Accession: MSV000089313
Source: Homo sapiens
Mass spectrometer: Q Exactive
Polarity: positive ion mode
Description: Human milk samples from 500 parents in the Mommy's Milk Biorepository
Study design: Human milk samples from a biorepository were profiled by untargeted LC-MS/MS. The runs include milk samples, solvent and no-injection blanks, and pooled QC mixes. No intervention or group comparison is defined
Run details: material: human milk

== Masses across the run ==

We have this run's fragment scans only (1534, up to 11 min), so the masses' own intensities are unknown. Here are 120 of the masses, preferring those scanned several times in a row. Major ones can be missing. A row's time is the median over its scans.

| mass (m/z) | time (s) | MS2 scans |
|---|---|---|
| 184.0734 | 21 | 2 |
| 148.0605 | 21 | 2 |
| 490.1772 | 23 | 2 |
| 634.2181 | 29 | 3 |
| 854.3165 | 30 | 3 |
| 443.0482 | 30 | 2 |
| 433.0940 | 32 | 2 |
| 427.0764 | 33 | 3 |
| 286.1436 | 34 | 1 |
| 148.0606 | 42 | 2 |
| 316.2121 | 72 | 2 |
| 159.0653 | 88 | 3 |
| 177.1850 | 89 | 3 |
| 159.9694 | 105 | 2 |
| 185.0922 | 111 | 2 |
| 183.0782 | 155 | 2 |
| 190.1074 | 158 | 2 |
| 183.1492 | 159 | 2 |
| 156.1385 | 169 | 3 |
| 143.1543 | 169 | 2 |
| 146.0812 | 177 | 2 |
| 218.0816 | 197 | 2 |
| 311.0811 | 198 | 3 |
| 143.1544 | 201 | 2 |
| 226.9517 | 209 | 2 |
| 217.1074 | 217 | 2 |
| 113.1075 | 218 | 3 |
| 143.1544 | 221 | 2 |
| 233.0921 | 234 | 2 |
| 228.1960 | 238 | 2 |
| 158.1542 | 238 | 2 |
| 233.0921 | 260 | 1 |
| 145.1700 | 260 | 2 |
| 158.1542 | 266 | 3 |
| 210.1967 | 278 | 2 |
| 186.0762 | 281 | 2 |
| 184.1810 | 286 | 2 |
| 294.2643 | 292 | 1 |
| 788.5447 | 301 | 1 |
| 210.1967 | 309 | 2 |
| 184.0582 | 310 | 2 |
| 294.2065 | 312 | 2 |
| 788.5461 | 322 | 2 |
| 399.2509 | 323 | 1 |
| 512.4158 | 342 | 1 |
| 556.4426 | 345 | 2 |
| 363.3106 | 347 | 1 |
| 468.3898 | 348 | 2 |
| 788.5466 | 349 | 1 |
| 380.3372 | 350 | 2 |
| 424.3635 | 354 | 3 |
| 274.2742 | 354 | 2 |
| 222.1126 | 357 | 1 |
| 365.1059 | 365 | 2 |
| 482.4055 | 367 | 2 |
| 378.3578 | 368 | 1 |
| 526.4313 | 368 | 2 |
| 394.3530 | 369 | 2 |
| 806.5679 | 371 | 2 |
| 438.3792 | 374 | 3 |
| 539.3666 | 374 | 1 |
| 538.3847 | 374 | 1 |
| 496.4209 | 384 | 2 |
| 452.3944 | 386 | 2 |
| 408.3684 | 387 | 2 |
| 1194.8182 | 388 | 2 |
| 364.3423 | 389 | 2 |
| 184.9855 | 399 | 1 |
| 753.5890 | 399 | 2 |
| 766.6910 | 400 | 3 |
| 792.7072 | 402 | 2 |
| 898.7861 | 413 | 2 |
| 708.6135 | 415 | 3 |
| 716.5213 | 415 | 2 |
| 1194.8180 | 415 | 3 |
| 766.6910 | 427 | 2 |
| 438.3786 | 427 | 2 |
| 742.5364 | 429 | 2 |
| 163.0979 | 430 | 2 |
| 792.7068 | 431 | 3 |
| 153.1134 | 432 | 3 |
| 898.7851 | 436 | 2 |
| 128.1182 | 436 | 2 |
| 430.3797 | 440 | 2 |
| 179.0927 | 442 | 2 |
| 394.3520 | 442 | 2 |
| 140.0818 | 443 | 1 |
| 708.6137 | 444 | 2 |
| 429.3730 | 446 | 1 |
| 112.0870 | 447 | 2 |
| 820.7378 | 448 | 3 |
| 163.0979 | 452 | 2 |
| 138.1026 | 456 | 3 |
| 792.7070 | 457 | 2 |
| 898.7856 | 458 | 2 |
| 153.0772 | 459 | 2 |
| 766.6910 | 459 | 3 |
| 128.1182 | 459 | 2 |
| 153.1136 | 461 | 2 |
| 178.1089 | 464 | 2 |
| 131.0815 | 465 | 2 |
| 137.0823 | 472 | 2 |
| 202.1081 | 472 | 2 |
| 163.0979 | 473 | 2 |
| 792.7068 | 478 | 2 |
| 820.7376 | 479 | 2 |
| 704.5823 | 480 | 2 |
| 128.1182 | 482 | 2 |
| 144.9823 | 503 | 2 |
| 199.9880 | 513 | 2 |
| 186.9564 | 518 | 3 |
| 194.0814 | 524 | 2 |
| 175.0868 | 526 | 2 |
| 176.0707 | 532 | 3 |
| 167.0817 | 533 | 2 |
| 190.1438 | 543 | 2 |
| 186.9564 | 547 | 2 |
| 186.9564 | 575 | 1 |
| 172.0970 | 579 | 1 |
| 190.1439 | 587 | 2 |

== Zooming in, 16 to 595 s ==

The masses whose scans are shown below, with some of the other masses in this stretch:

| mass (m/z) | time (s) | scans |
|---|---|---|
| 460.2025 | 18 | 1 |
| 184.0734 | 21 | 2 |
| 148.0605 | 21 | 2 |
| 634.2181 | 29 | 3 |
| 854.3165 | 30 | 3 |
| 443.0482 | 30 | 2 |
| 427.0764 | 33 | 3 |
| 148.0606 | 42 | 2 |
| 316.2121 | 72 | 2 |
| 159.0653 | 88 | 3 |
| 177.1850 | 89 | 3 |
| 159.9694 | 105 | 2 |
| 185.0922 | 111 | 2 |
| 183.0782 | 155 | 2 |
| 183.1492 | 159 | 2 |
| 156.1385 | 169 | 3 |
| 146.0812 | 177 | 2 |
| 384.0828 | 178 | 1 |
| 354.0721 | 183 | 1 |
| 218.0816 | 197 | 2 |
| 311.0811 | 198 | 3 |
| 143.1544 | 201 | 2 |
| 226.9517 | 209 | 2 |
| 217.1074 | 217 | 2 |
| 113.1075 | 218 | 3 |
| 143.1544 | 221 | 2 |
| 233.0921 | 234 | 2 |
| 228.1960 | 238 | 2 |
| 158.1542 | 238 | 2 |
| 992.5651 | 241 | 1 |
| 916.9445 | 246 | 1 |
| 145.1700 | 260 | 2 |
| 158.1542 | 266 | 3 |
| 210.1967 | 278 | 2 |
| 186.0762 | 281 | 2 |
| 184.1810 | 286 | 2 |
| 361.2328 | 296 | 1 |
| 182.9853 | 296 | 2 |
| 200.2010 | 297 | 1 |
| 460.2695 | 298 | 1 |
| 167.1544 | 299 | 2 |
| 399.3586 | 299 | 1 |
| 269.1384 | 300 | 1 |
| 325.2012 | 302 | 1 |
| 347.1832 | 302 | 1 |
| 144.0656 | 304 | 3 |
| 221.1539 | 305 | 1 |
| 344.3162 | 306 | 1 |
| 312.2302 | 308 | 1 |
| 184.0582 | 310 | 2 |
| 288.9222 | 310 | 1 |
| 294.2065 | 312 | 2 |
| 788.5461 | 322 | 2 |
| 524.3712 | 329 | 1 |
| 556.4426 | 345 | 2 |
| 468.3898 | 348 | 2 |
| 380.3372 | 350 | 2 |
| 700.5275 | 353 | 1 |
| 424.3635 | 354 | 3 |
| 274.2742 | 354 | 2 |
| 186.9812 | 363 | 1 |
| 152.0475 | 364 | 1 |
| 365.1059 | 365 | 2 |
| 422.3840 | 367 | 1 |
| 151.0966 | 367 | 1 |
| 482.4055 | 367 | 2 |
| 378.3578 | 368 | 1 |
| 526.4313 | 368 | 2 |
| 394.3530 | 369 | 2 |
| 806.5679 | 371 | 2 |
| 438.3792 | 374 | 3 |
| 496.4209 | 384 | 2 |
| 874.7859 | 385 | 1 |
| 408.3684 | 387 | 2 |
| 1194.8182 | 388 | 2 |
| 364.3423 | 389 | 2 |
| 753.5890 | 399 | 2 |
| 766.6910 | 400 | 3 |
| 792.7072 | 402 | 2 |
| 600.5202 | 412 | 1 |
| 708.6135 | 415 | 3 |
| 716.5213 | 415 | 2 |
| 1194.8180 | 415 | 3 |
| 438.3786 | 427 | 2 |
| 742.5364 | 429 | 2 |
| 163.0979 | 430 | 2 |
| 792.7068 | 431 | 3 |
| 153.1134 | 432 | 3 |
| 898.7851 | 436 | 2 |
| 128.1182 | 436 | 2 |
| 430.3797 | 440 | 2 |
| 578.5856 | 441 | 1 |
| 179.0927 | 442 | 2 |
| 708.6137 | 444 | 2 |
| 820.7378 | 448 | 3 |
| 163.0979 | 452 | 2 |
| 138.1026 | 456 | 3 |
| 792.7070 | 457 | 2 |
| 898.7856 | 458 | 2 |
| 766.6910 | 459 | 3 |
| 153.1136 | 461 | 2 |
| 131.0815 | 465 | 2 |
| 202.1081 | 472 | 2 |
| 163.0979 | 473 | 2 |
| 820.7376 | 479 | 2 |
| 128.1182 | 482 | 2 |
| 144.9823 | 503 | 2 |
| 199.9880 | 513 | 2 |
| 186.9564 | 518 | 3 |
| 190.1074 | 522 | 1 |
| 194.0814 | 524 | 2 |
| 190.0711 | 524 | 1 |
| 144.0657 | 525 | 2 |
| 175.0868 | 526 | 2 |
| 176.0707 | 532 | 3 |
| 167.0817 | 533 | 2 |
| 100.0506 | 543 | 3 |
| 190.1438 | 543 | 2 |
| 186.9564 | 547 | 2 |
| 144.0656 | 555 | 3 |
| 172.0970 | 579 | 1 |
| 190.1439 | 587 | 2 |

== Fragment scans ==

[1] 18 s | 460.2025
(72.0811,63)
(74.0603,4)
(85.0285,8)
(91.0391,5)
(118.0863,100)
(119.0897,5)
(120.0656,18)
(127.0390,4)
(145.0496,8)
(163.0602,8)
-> The ion is best explained as C17H34NO13+.
Peaks: 163.0602 C6H11O5+; 145.0496 C6H9O4+; 127.0390 C6H7O3+; 91.0391 C3H7O3+; 85.0285 C4H5O2+

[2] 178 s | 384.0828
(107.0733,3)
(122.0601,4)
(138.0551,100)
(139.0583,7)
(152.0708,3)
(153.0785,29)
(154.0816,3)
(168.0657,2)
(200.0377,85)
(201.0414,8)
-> Neutral formula C16H15F2N3O4S ([M+H]+); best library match Pantoprazole, SMILES COc1ccnc(CS(=O)c2nc3cc(OC(F)F)ccc3[nH]2)c1OC. (Benzimidazoles).
Peaks: 200.0377 C8H10NO3S+ (*S(=O)Cc1nccc(OC)c1OC); 153.0785 C8H11NO2+•; 152.0708 C8H10NO2+ (*Cc1nccc(OC)c1OC); 138.0551 C7H8NO2+ (*c1nccc(OC)c1OC)

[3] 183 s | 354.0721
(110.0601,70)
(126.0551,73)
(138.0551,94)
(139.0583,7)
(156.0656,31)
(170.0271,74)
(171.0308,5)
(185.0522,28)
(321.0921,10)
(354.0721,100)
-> Formula C15H13F2N3O3S, ion [M+H]+. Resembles 4'-O-Demethyl pantoprazole sulfide (COc1c(CSc2nc3ccc(OC(F)F)cc3[nH]2)[nH]ccc1=O) but not peak for peak; possibly an isomer.
Peaks: 354.0721 C15H14F2N3O3S+ precursor; 321.0921 C15H13F2N3O3+•; 185.0522 C8H7F2N2O+; 170.0271 C7H8NO2S+; 138.0551 C7H8NO2+; 126.0551 C6H8NO2+; 110.0601 C6H8NO+

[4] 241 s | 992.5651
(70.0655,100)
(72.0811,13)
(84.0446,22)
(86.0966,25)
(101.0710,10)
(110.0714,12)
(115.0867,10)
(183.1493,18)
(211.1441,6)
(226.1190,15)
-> By mass alone: 115.0867 C5H11N2O+, 110.0714 C5H8N3+, 101.0710 C4H9N2O+, 86.0966 C5H12N+, 84.0446 C4H6NO+, 72.0811 C4H10N+, 70.0655 C4H8N+. Commonly read as 86.0966 (leucine or isoleucine immonium), 84.0446 (glutamate or glutamine fragment), 70.0655 (proline immonium), though other structures fit.

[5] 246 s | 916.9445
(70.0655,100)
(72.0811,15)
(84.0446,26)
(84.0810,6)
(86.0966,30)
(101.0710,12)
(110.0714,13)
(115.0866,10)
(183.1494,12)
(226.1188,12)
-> By mass alone: 115.0866 C5H11N2O+, 110.0714 C5H8N3+, 101.0710 C4H9N2O+, 86.0966 C5H12N+, 84.0810 C5H10N+, 84.0446 C4H6NO+, 72.0811 C4H10N+, 70.0655 C4H8N+. Commonly read as 86.0966 (leucine or isoleucine immonium), 84.0446 (glutamate or glutamine fragment), 70.0655 (proline immonium), though other structures fit.

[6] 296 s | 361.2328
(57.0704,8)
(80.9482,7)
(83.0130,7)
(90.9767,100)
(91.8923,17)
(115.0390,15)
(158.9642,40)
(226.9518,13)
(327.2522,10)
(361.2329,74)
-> By mass alone: 115.0390 C5H7O3+, 83.0130 C4H3O2+.

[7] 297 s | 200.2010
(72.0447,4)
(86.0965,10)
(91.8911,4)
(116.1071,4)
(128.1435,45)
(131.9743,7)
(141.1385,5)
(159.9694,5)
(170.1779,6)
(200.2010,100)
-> Ion C12H26NO+, likely [M+H]+ of C12H25NO; structure open. (p = 0.70).
Peaks: 200.2010 C12H26NO+ precursor; 128.1435 C8H18N+ (loss of C4H8O); 116.1071 C6H14NO+ (loss of C6H12); 86.0965 C5H12N+; 72.0447 C3H6NO+

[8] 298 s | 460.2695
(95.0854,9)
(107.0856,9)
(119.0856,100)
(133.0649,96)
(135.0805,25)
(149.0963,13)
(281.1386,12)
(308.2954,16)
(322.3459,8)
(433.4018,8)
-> Ion C26H38NO6+, likely [M+NH4]+ of C26H34O6; structure open. (p = 0.79).
Peaks: 281.1386 C15H21O5+; 149.0963 C10H13O+; 135.0805 C9H11O+; 133.0649 C9H9O+; 119.0856 C9H11+; 107.0856 C8H11+; 95.0854 C7H11+

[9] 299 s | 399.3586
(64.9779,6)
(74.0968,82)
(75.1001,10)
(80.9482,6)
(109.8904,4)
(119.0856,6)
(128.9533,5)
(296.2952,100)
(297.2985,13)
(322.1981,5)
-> Likely pendecamaine, CCCCCCCCCCCCCCCC(=O)NCCC[N+](C)(C)CC(=O)[O-] or a close isomer (C23H46N2O3, [M+H]+). (p = 0.79). Likely class: Carboxylic acids and derivatives.
Peaks: 296.2952 C19H38NO+; 119.0856 C9H11+; 74.0968 C4H12N+

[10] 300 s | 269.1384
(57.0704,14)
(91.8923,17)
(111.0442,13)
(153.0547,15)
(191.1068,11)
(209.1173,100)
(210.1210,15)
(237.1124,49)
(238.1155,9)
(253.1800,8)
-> Best ion formula, uncertain: C14H21O5+. (p = 0.59).
Peaks: 237.1124 C13H17O4+ (loss of CH4O); 209.1173 C12H17O3+ (loss of C2H4O2); 191.1068 C12H15O2+ (loss of C2H6O3); 153.0547 C8H9O3+; 111.0442 C6H7O2+; 57.0704 C4H9+

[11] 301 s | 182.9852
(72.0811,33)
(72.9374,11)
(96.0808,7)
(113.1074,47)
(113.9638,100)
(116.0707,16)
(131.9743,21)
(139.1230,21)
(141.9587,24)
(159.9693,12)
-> Likely inorganic or metal-containing ion. (p = 0.80)

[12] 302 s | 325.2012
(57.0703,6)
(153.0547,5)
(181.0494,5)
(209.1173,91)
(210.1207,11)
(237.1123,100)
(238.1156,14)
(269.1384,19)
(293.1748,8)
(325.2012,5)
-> Ion C18H29O5+, likely [M+H]+ of C18H28O5; structure open. (p = 0.83).
Peaks: 325.2012 C18H29O5+ precursor; 293.1748 C17H25O4+ (loss of CH4O); 269.1384 C14H21O5+ (loss of C4H8); 237.1123 C13H17O4+ (loss of C5H12O); 209.1173 C12H17O3+; 181.0494 C9H9O4+; 153.0547 C8H9O3+; 57.0703 C4H9+

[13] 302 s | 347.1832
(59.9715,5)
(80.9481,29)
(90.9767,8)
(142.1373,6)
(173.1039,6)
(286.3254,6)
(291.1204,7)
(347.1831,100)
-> Comes out with scan 12, and the two masses fit one molecule, C18H28O5, as [M+H]+ there and [M+Na]+ here. That would make the ion C18H28NaO5+.

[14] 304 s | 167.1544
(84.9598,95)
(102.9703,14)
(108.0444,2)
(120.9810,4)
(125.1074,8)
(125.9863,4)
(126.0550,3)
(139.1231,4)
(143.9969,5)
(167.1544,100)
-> Best ion formula, uncertain: C10H19N2+. May be an in-source fragment. Some main peaks are unassigned, so the spectrum may be mixed.

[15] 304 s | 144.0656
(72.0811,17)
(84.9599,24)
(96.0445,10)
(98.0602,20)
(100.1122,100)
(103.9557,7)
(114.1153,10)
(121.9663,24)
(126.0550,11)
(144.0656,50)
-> Composition C6H10NO3+; not identified further. Another ion of the same compound would help confirm this. Some main peaks are unassigned, so the spectrum may be mixed.

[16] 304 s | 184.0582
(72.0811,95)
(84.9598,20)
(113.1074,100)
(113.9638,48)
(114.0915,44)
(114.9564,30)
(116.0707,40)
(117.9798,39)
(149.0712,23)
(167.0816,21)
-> Best ion formula, uncertain: C6H11NNaO4+. Some main peaks are unassigned, so the spectrum may be mixed.

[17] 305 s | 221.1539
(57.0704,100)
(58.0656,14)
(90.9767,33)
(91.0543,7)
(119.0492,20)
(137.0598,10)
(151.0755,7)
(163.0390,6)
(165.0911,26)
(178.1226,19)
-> [M+H]+ of C14H20O2, probably 2,6-Di-tert-butyl-1,4-benzoquinone, CC(C)(C)C1=CC(=O)C=C(C(C)(C)C)C1=O. (p = 0.82).
Possible structures for C14H20O2 [M+H]+ (probability): 2,6-Di-tert-butyl-1,4-benzoquinone, CC(C)(C)C1=CC(=O)C=C(C(C)(C)C)C1=O 0.82; CC(C)(C)C1=CC(=O)C(C(C)(C)C)=CC1=O 0.07; something else 0.11
Peaks: 165.0911 C10H13O2+ (*C1=CC(=O)C=C(C(C)(C)C)C1=O); 151.0755 C9H11O2+ (loss of C5H10); 137.0598 C8H9O2+ (loss of C6H12); 119.0492 C8H7O+; 91.0543 C7H7+; 57.0704 C4H9+ (*C(C)(C)C)

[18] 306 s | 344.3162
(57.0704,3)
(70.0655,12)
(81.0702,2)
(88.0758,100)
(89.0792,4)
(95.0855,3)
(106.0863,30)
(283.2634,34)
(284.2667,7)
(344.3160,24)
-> Tentatively N,N-bis(2-hydroxyethyl)hexadecanamide, CCCCCCCCCCCCCCCC(=O)N(CCO)CCO or a related isomer (C20H41NO3, [M+H]+). (p = 0.65). Likely class: Fatty Acyls.
Peaks: 344.3160 C20H42NO3+ precursor; 283.2634 C18H35O2+ (loss of C2H7NO); 106.0863 C4H12NO2+; 88.0758 C4H10NO+; 70.0655 C4H8N+

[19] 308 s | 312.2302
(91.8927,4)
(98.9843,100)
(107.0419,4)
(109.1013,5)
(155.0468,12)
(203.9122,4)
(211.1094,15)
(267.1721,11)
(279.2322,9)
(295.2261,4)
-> Best ion formula, uncertain: C14H35NO4P+. (p = 0.72). Likely class: Organic phosphoric acids and derivatives.
Possible structures for C14H31O4P [M+NH4]+ (probability): dibutyl hexyl phosphate, CCCCCCOP(=O)(OCCCC)OCCCC 0.11; butyl ethyl octyl phosphate, CCCCCCCCOP(=O)(OCC)OCCCC 0.04; something else 0.85
Peaks: 267.1721 C12H28O4P+ (loss of C2H7N); 211.1094 C8H20O4P+; 155.0468 C4H12O4P+; 109.1013 C8H13+; 98.9843 H4O4P+

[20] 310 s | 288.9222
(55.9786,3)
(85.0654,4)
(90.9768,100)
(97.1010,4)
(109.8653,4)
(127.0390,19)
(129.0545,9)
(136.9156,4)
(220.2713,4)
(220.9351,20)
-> Likely inorganic or metal-containing ion. (p = 0.80)

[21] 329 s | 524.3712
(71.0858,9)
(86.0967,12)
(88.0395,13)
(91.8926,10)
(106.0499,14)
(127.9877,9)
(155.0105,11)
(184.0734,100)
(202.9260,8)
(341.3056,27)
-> Composition C26H55NO7P+; not identified further. (p = 0.99). Likely class: Glycerophospholipids.
Peaks: 341.3056 C21H41O3+; 184.0734 C5H15NO4P+; 155.0105 C3H8O5P+; 106.0499 C3H8NO3+; 88.0395 C3H6NO2+; 86.0967 C5H12N+; 71.0858 C5H11+

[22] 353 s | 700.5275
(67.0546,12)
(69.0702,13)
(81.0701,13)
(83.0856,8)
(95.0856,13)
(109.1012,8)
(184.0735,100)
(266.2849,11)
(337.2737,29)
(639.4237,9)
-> Best ion formula, uncertain: C39H75NO7P+. (p = 0.81). Likely class: Glycerophospholipids.
Peaks: 337.2737 C21H37O3+; 266.2849 C18H36N+; 184.0735 C5H15NO4P+; 109.1012 C8H13+; 95.0856 C7H11+; 83.0856 C6H11+; 81.0701 C6H9+; 69.0702 C5H9+; 67.0546 C5H7+

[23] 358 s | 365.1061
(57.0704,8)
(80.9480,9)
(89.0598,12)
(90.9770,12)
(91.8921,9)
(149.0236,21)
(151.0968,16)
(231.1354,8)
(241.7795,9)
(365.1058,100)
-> Formula candidates: C15H23N2NaO3PS+ 0.11. By mass alone: 151.0968 C6H15O4+, 89.0598 C4H9O2+, 57.0704 C4H9+. Commonly read as 89.0598 (polyethylene glycol unit), though other structures fit.

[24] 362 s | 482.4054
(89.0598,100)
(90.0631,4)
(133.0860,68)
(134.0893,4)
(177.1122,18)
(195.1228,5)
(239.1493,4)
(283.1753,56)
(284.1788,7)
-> Ion C25H56NO7+, likely [M+NH4]+ of C25H52O7; structure open. (p = 0.89). Likely class: Organooxygen compounds.
Possible structures for C25H52O7 [M+NH4]+ (probability): CCCCCCCCCCCCCOCCOCCOCCOCCOCCOCCO 0.27; CCCCCCCCCCCC(C)OCCOCCOCCOCCOCCOCCO (in silico) 0.08; something else 0.65
Peaks: 283.1753 C12H27O7+; 239.1493 C10H23O6+; 195.1228 C8H19O5+

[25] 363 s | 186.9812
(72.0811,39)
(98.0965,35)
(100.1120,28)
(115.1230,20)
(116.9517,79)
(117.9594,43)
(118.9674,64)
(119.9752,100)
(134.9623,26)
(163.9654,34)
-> Likely inorganic or metal-containing ion. This scan alone may not settle the call. (p = 0.78)

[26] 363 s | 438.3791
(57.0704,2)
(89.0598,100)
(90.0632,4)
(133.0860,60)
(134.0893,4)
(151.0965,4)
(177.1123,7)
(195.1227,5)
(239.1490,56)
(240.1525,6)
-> Ion C23H52NO6+, likely [M+NH4]+ of C23H48O6; structure open. (p = 0.89). Likely class: Organooxygen compounds.
Possible structures for C23H48O6 [M+NH4]+ (probability): 2-[2-[2-[2-(2-tridecoxyethoxy)ethoxy]ethoxy]ethoxy]ethanol, CCCCCCCCCCCCCOCCOCCOCCOCCOCCO 0.20; CCCCCCCCCCCC(C)OCCOCCOCCOCCOCCO (in silico) 0.11; something else 0.69
Peaks: 239.1490 C10H23O6+; 195.1227 C8H19O5+; 151.0965 C6H15O4+

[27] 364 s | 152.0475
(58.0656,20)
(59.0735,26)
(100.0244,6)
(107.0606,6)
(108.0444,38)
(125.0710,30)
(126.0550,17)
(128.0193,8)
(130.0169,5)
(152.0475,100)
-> Best ion formula, uncertain: C6H11KNO+. Another ion of the same compound would help confirm this.

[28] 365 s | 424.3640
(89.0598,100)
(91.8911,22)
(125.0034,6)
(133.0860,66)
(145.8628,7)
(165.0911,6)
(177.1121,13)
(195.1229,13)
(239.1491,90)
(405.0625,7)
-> Tentatively Laureth-5, CCCCCCCCCCCCOCCOCCOCCOCCOCCO or a related isomer (C22H46O6, [M+NH4]+). (p = 0.67). Likely class: Organooxygen compounds.
Peaks: 239.1491 C10H23O6+; 195.1229 C8H19O5+; 165.0911 C10H13O2+

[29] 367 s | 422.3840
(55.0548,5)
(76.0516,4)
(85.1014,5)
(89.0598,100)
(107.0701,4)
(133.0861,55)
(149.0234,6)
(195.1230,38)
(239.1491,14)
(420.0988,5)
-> Ion C23H52NO5+, likely [M+NH4]+ of C23H48O5; structure open. (p = 0.89).
Possible structures for C23H48O5 [M+NH4]+ (probability): 2-[2-[2-(2-pentadecoxyethoxy)ethoxy]ethoxy]ethanol, CCCCCCCCCCCCCCCOCCOCCOCCOCCO 0.48; something else 0.52
Peaks: 195.1230 C8H19O5+; 107.0701 C4H11O3+; 85.1014 C6H13+; 55.0548 C4H7+

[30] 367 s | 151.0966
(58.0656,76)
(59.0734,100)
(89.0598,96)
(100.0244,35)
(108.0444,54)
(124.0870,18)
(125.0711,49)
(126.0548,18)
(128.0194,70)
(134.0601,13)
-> Best ion formula, uncertain: C6H15O4+. Some main peaks are unassigned, so the spectrum may be mixed.

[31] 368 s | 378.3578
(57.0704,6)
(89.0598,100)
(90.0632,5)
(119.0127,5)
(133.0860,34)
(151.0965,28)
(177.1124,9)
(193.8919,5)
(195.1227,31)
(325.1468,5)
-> Ion C21H48NO4+, likely [M+NH4]+ of C21H44O4; structure open. (p = 0.94). Likely class: Organooxygen compounds.
Possible structures for C21H44O4 [M+NH4]+ (probability): 2-[2-(2-pentadecoxyethoxy)ethoxy]ethanol, CCCCCCCCCCCCCCCOCCOCCOCCO 0.48; something else 0.52
Peaks: 151.0965 C6H15O4+; 57.0704 C4H9+

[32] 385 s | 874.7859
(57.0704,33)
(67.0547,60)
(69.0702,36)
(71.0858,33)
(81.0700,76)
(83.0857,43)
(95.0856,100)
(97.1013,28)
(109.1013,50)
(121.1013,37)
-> Composition C55H104NO6+; not identified further. (p = 0.93). Likely class: Glycerolipids.
Peaks: 121.1013 C9H13+; 109.1013 C8H13+; 97.1013 C7H13+; 95.0856 C7H11+; 83.0857 C6H11+; 81.0700 C6H9+; 71.0858 C5H11+; 69.0702 C5H9+; 67.0547 C5H7+; 57.0704 C4H9+

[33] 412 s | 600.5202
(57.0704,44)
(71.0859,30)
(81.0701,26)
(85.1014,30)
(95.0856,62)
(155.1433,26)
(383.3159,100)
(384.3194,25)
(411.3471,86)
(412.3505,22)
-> Composition C35H70NO6+; not identified further. (p = 1.00). Likely class: Glycerolipids.
Peaks: 411.3471 C25H47O4+; 383.3159 C23H43O4+; 155.1433 C10H19O+; 95.0856 C7H11+; 85.1014 C6H13+; 81.0701 C6H9+; 71.0859 C5H11+; 57.0704 C4H9+

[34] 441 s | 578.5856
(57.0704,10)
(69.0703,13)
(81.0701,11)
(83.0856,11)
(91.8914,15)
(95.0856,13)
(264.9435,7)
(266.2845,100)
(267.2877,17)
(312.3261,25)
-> By mass alone: 95.0856 C7H11+, 83.0856 C6H11+, 81.0701 C6H9+, 69.0703 C5H9+, 57.0704 C4H9+.

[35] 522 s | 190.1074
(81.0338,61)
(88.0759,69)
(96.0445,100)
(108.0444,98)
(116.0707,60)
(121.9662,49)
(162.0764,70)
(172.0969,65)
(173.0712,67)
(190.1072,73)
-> Composition C8H16NO4+; not identified further. (p = 0.92).
Peaks: 190.1072 C8H16NO4+ precursor; 172.0969 C8H14NO3+ (loss of H2O); 162.0764 C6H12NO4+ (loss of C2H4); 116.0707 C5H10NO2+ (loss of C3H6O2); 108.0444 C6H6NO+; 96.0445 C5H6NO+; 88.0759 C4H10NO+; 81.0338 C5H5O+

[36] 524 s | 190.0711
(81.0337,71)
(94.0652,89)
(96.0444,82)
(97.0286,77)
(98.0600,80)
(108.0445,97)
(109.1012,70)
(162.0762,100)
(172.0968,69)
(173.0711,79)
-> Composition C7H12NO5+; not identified further. (p = 0.98).
Possible structures (probability): N-[2,4,5-trihydroxy-6-(hydroxymethyl)oxan-3-yl]formamide, O=CNC1C(O)OC(CO)C(O)C1O as [M+H-H2O]+ 0.05; 3-amino-1,4,5-trihydroxycyclohex-2-ene-1-carboxylic acid, NC1=CC(O)(C(=O)O)CC(O)C1O as [M+H]+ 0.04; AminoDHQ, NC1CC(O)(C(=O)O)CC(=O)C1O as [M+H]+ 0.04; something else 0.87
Peaks: 162.0762 C6H12NO4+ (loss of CO); 108.0445 C6H6NO+; 98.0600 C5H8NO+ (loss of C2H4O4); 97.0286 C5H5O2+ (loss of C2H7NO3); 96.0444 C5H6NO+ (loss of C2H6O4); 94.0652 C6H8N+ (loss of CH4O5); 81.0337 C5H5O+

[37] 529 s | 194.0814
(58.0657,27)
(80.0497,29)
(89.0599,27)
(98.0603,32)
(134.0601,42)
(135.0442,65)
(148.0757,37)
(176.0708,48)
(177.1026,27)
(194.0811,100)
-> Composition C10H12NO3+; not identified further. (p = 0.98).
Peaks: 194.0811 C10H12NO3+ precursor; 176.0708 C10H10NO2+ (loss of H2O); 148.0757 C9H10NO+ (loss of CH2O2); 135.0442 C8H7O2+ (loss of C2H5NO); 134.0601 C8H8NO+ (loss of C2H4O2); 98.0603 C5H8NO+ (loss of C5H4O2); 89.0599 C4H9O2+; 80.0497 C5H6N+; 58.0657 C3H8N+

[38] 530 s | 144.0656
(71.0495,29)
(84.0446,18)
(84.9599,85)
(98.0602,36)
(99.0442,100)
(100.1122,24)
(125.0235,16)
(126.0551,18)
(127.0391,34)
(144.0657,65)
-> Composition C6H10NO3+; not identified further. (p = 0.98).
Peaks: 144.0657 C6H10NO3+ precursor; 127.0391 C6H7O3+ (loss of NH3); 126.0551 C6H8NO2+ (loss of H2O); 99.0442 C5H7O2+ (loss of CH3NO); 98.0602 C5H8NO+ (loss of CH2O2); 84.0446 C4H6NO+ (loss of C2H4O2); 71.0495 C4H7O+ (loss of C2H3NO2)

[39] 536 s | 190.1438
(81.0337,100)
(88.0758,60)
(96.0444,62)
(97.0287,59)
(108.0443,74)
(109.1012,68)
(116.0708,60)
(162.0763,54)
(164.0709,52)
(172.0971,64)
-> Composition C9H20NO3+; not identified further. (p = 0.94).
Peaks: 109.1012 C8H13+; 97.0287 C5H5O2+; 81.0337 C5H5O+

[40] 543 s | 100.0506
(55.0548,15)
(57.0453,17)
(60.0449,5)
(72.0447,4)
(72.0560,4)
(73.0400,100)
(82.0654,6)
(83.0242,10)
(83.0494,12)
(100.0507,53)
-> Ion C3H6N3O+, likely [M+H]+ of C3H5N3O; structure open. (p = 0.98).
Possible structures for C3H5N3O [M+H]+ (probability): cyanomethylurea, N#CCNC(N)=O 0.13; 5-amino-1H-imidazol-4-ol, Nc1[nH]cnc1O 0.07; N=C1OC(=N)C1N (in silico) 0.06; 4-amino-1,3-dihydroimidazol-2-one, Nc1c[nH]c(=O)[nH]1 0.05; 2,5-dihydro-1H-1,3,5-triazin-6-one, O=C1NC=NCN1 0.05; something else 0.64
Peaks: 100.0507 C3H6N3O+ precursor; 83.0242 C3H3N2O+ (loss of NH3); 73.0400 C2H5N2O+ (loss of HCN); 60.0449 C2H6NO+ (loss of CN2); 57.0453 C2H5N2+ (loss of HNCO)

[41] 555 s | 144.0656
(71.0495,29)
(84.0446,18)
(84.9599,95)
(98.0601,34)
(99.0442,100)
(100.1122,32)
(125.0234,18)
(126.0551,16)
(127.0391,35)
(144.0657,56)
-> Composition C6H10NO3+; not identified further. (p = 0.98).
Peaks: 144.0657 C6H10NO3+ precursor; 127.0391 C6H7O3+ (loss of NH3); 126.0551 C6H8NO2+ (loss of H2O); 99.0442 C5H7O2+ (loss of CH3NO); 98.0601 C5H8NO+ (loss of CH2O2); 84.0446 C4H6NO+ (loss of C2H4O2); 71.0495 C4H7O+ (loss of C2H3NO2)

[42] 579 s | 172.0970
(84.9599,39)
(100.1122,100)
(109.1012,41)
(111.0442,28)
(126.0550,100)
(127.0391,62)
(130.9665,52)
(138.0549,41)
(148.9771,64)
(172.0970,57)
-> Composition C8H14NO3+; not identified further. (p = 0.94).
Peaks: 172.0970 C8H14NO3+ precursor; 138.0549 C7H8NO2+; 127.0391 C6H7O3+ (loss of C2H7N); 126.0550 C6H8NO2+ (loss of C2H6O); 111.0442 C6H7O2+ (loss of C2H7NO); 100.1122 C6H14N+ (loss of C2O3)

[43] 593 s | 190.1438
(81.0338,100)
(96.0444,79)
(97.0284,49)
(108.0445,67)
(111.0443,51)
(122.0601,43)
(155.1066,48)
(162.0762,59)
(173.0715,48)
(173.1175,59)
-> Composition C9H20NO3+; not identified further. (p = 0.97).
Peaks: 173.1175 C9H17O3+ (loss of NH3); 155.1066 C9H15O2+ (loss of H2O + NH3); 97.0284 C5H5O2+; 81.0338 C5H5O+

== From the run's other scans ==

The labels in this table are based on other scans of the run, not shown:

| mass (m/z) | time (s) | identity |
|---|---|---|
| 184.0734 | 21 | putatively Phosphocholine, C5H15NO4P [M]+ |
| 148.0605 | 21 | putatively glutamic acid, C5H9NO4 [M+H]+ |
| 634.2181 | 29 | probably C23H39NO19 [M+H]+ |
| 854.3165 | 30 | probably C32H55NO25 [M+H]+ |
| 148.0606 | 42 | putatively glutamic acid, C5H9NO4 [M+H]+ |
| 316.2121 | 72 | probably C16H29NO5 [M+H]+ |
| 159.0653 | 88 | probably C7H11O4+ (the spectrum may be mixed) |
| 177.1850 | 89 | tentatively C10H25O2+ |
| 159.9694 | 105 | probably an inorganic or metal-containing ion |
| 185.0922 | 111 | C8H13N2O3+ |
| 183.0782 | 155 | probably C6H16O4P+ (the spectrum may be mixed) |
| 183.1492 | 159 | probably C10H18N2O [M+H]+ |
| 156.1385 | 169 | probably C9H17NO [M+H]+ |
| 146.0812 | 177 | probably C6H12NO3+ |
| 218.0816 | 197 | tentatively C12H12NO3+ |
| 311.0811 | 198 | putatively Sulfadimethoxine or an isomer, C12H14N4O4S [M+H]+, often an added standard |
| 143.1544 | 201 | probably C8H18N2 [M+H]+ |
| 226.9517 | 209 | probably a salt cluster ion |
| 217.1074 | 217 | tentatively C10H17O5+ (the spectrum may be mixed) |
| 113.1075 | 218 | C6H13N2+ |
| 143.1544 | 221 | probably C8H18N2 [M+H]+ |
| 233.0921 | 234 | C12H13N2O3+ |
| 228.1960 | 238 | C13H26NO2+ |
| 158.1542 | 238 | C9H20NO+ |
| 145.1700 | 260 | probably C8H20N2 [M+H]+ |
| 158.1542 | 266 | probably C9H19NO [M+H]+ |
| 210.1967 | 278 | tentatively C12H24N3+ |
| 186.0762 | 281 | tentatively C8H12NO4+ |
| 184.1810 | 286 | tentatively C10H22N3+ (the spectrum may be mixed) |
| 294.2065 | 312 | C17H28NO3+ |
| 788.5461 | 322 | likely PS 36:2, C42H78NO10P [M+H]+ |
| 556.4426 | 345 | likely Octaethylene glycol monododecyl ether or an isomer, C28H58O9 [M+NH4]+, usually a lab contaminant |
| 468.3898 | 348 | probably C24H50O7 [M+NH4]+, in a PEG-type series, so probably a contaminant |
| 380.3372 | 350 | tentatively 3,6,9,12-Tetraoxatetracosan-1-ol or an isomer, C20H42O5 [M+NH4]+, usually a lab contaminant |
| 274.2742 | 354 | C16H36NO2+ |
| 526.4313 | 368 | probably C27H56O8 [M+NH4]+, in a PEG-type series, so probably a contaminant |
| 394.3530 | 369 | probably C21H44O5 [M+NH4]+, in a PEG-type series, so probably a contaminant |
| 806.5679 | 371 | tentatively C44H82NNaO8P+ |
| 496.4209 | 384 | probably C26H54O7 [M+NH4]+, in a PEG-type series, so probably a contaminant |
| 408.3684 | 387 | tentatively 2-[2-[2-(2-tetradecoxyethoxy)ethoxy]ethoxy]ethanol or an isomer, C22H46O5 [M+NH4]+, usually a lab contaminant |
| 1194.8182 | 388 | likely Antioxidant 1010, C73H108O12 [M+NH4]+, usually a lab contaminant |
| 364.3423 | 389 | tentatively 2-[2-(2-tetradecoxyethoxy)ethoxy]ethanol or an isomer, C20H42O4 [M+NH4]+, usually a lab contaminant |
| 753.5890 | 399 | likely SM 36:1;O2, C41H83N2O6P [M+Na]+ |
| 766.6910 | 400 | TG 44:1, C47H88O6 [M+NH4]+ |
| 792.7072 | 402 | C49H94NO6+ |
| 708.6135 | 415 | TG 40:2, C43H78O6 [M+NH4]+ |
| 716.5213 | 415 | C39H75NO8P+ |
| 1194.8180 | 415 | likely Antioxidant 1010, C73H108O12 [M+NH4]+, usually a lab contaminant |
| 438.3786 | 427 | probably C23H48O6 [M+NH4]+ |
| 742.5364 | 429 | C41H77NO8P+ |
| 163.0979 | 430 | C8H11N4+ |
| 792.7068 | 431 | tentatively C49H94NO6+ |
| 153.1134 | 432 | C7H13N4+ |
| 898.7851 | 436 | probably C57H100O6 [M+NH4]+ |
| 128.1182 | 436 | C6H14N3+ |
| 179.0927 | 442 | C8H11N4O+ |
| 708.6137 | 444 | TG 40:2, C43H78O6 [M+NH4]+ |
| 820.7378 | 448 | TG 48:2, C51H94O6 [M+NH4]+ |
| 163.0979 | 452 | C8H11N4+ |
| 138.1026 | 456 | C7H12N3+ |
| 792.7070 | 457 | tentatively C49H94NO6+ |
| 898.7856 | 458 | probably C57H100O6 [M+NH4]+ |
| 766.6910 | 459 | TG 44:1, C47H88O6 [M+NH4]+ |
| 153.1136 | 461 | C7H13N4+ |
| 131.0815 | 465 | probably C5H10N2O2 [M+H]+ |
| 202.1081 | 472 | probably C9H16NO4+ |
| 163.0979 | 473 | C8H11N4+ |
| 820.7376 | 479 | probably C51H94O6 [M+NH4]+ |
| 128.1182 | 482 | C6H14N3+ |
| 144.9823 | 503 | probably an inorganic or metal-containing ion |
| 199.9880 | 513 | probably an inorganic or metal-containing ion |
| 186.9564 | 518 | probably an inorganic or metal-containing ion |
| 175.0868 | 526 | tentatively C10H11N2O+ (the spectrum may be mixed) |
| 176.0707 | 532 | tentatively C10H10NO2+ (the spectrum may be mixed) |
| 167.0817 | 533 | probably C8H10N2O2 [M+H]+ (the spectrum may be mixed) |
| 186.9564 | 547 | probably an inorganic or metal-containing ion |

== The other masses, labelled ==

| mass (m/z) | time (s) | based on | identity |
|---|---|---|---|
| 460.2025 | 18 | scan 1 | C17H34NO13+ |
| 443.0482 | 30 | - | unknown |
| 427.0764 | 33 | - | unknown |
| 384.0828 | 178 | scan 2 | putatively Pantoprazole, C16H15F2N3O4S [M+H]+ |
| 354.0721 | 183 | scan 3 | tentatively 4'-O-Demethyl pantoprazole sulfide or an isomer, C15H13F2N3O3S [M+H]+ |
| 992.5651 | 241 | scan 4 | unknown |
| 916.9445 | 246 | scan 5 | unknown |
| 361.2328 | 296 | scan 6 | unknown |
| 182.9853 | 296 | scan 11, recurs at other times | probably an inorganic or metal-containing ion (perhaps background, or a peak's tail) |
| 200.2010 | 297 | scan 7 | probably C12H25NO [M+H]+ |
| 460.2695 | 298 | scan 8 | probably C26H34O6 [M+NH4]+ |
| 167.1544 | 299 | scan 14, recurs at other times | tentatively C10H19N2+ (the spectrum may be mixed) (perhaps background, or a peak's tail) |
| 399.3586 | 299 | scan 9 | likely pendecamaine or an isomer, C23H46N2O3 [M+H]+, usually a lab contaminant |
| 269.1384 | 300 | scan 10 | tentatively C14H21O5+ |
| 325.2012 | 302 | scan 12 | probably C18H28O5 [M+H]+ |
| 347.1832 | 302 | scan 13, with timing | probably [M+Na]+ of the molecule that gives 325.2012 (C18H28O5) |
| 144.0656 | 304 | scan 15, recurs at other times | probably C6H10NO3+ (the spectrum may be mixed) (perhaps background, or a peak's tail) |
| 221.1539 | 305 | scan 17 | likely 2,6-Di-tert-butyl-1,4-benzoquinone, C14H20O2 [M+H]+, usually a lab contaminant |
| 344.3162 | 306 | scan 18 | tentatively N,N-bis(2-hydroxyethyl)hexadecanamide or an isomer, C20H41NO3 [M+H]+, usually a lab contaminant |
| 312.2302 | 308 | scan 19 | tentatively C14H35NO4P+ |
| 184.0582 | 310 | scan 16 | tentatively C6H11NNaO4+ (the spectrum may be mixed) |
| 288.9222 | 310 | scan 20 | probably an inorganic or metal-containing ion |
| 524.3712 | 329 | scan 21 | C26H55NO7P+ |
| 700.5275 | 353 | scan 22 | tentatively C39H75NO7P+ |
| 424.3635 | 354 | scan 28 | tentatively Laureth-5 or an isomer, C22H46O6 [M+NH4]+, usually a lab contaminant |
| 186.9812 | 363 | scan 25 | probably an inorganic or metal-containing ion |
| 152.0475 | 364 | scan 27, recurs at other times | tentatively C6H11KNO+ (perhaps background, or a peak's tail) |
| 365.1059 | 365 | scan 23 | unknown |
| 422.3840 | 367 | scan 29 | probably C23H48O5 [M+NH4]+ |
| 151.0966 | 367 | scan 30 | tentatively C6H15O4+ (the spectrum may be mixed) |
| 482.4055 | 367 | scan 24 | probably C25H52O7 [M+NH4]+, in a PEG-type series, so probably a contaminant |
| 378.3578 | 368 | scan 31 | probably C21H44O4 [M+NH4]+ |
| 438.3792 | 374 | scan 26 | probably C23H48O6 [M+NH4]+, in a PEG-type series, so probably a contaminant |
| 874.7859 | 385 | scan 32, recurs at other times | C55H104NO6+ (perhaps background, or a peak's tail) |
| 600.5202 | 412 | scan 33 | C35H70NO6+ |
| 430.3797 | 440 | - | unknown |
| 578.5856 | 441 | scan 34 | unknown |
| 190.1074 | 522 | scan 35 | C8H16NO4+ |
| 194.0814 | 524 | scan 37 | C10H12NO3+ |
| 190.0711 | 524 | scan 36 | C7H12NO5+ |
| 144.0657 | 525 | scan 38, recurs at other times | C6H10NO3+ (perhaps background, or a peak's tail) |
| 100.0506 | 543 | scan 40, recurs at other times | probably C3H5N3O [M+H]+ (perhaps background, or a peak's tail) |
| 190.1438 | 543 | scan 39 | C9H20NO3+ |
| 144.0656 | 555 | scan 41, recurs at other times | C6H10NO3+ (perhaps background, or a peak's tail) |
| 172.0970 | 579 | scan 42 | C8H14NO3+ |
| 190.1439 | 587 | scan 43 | C9H20NO3+ |

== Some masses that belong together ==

- At 302 s, 2 masses probably come from one molecule, C18H28O5: 325.2012 [M+H]+ and 347.1832 [M+Na]+.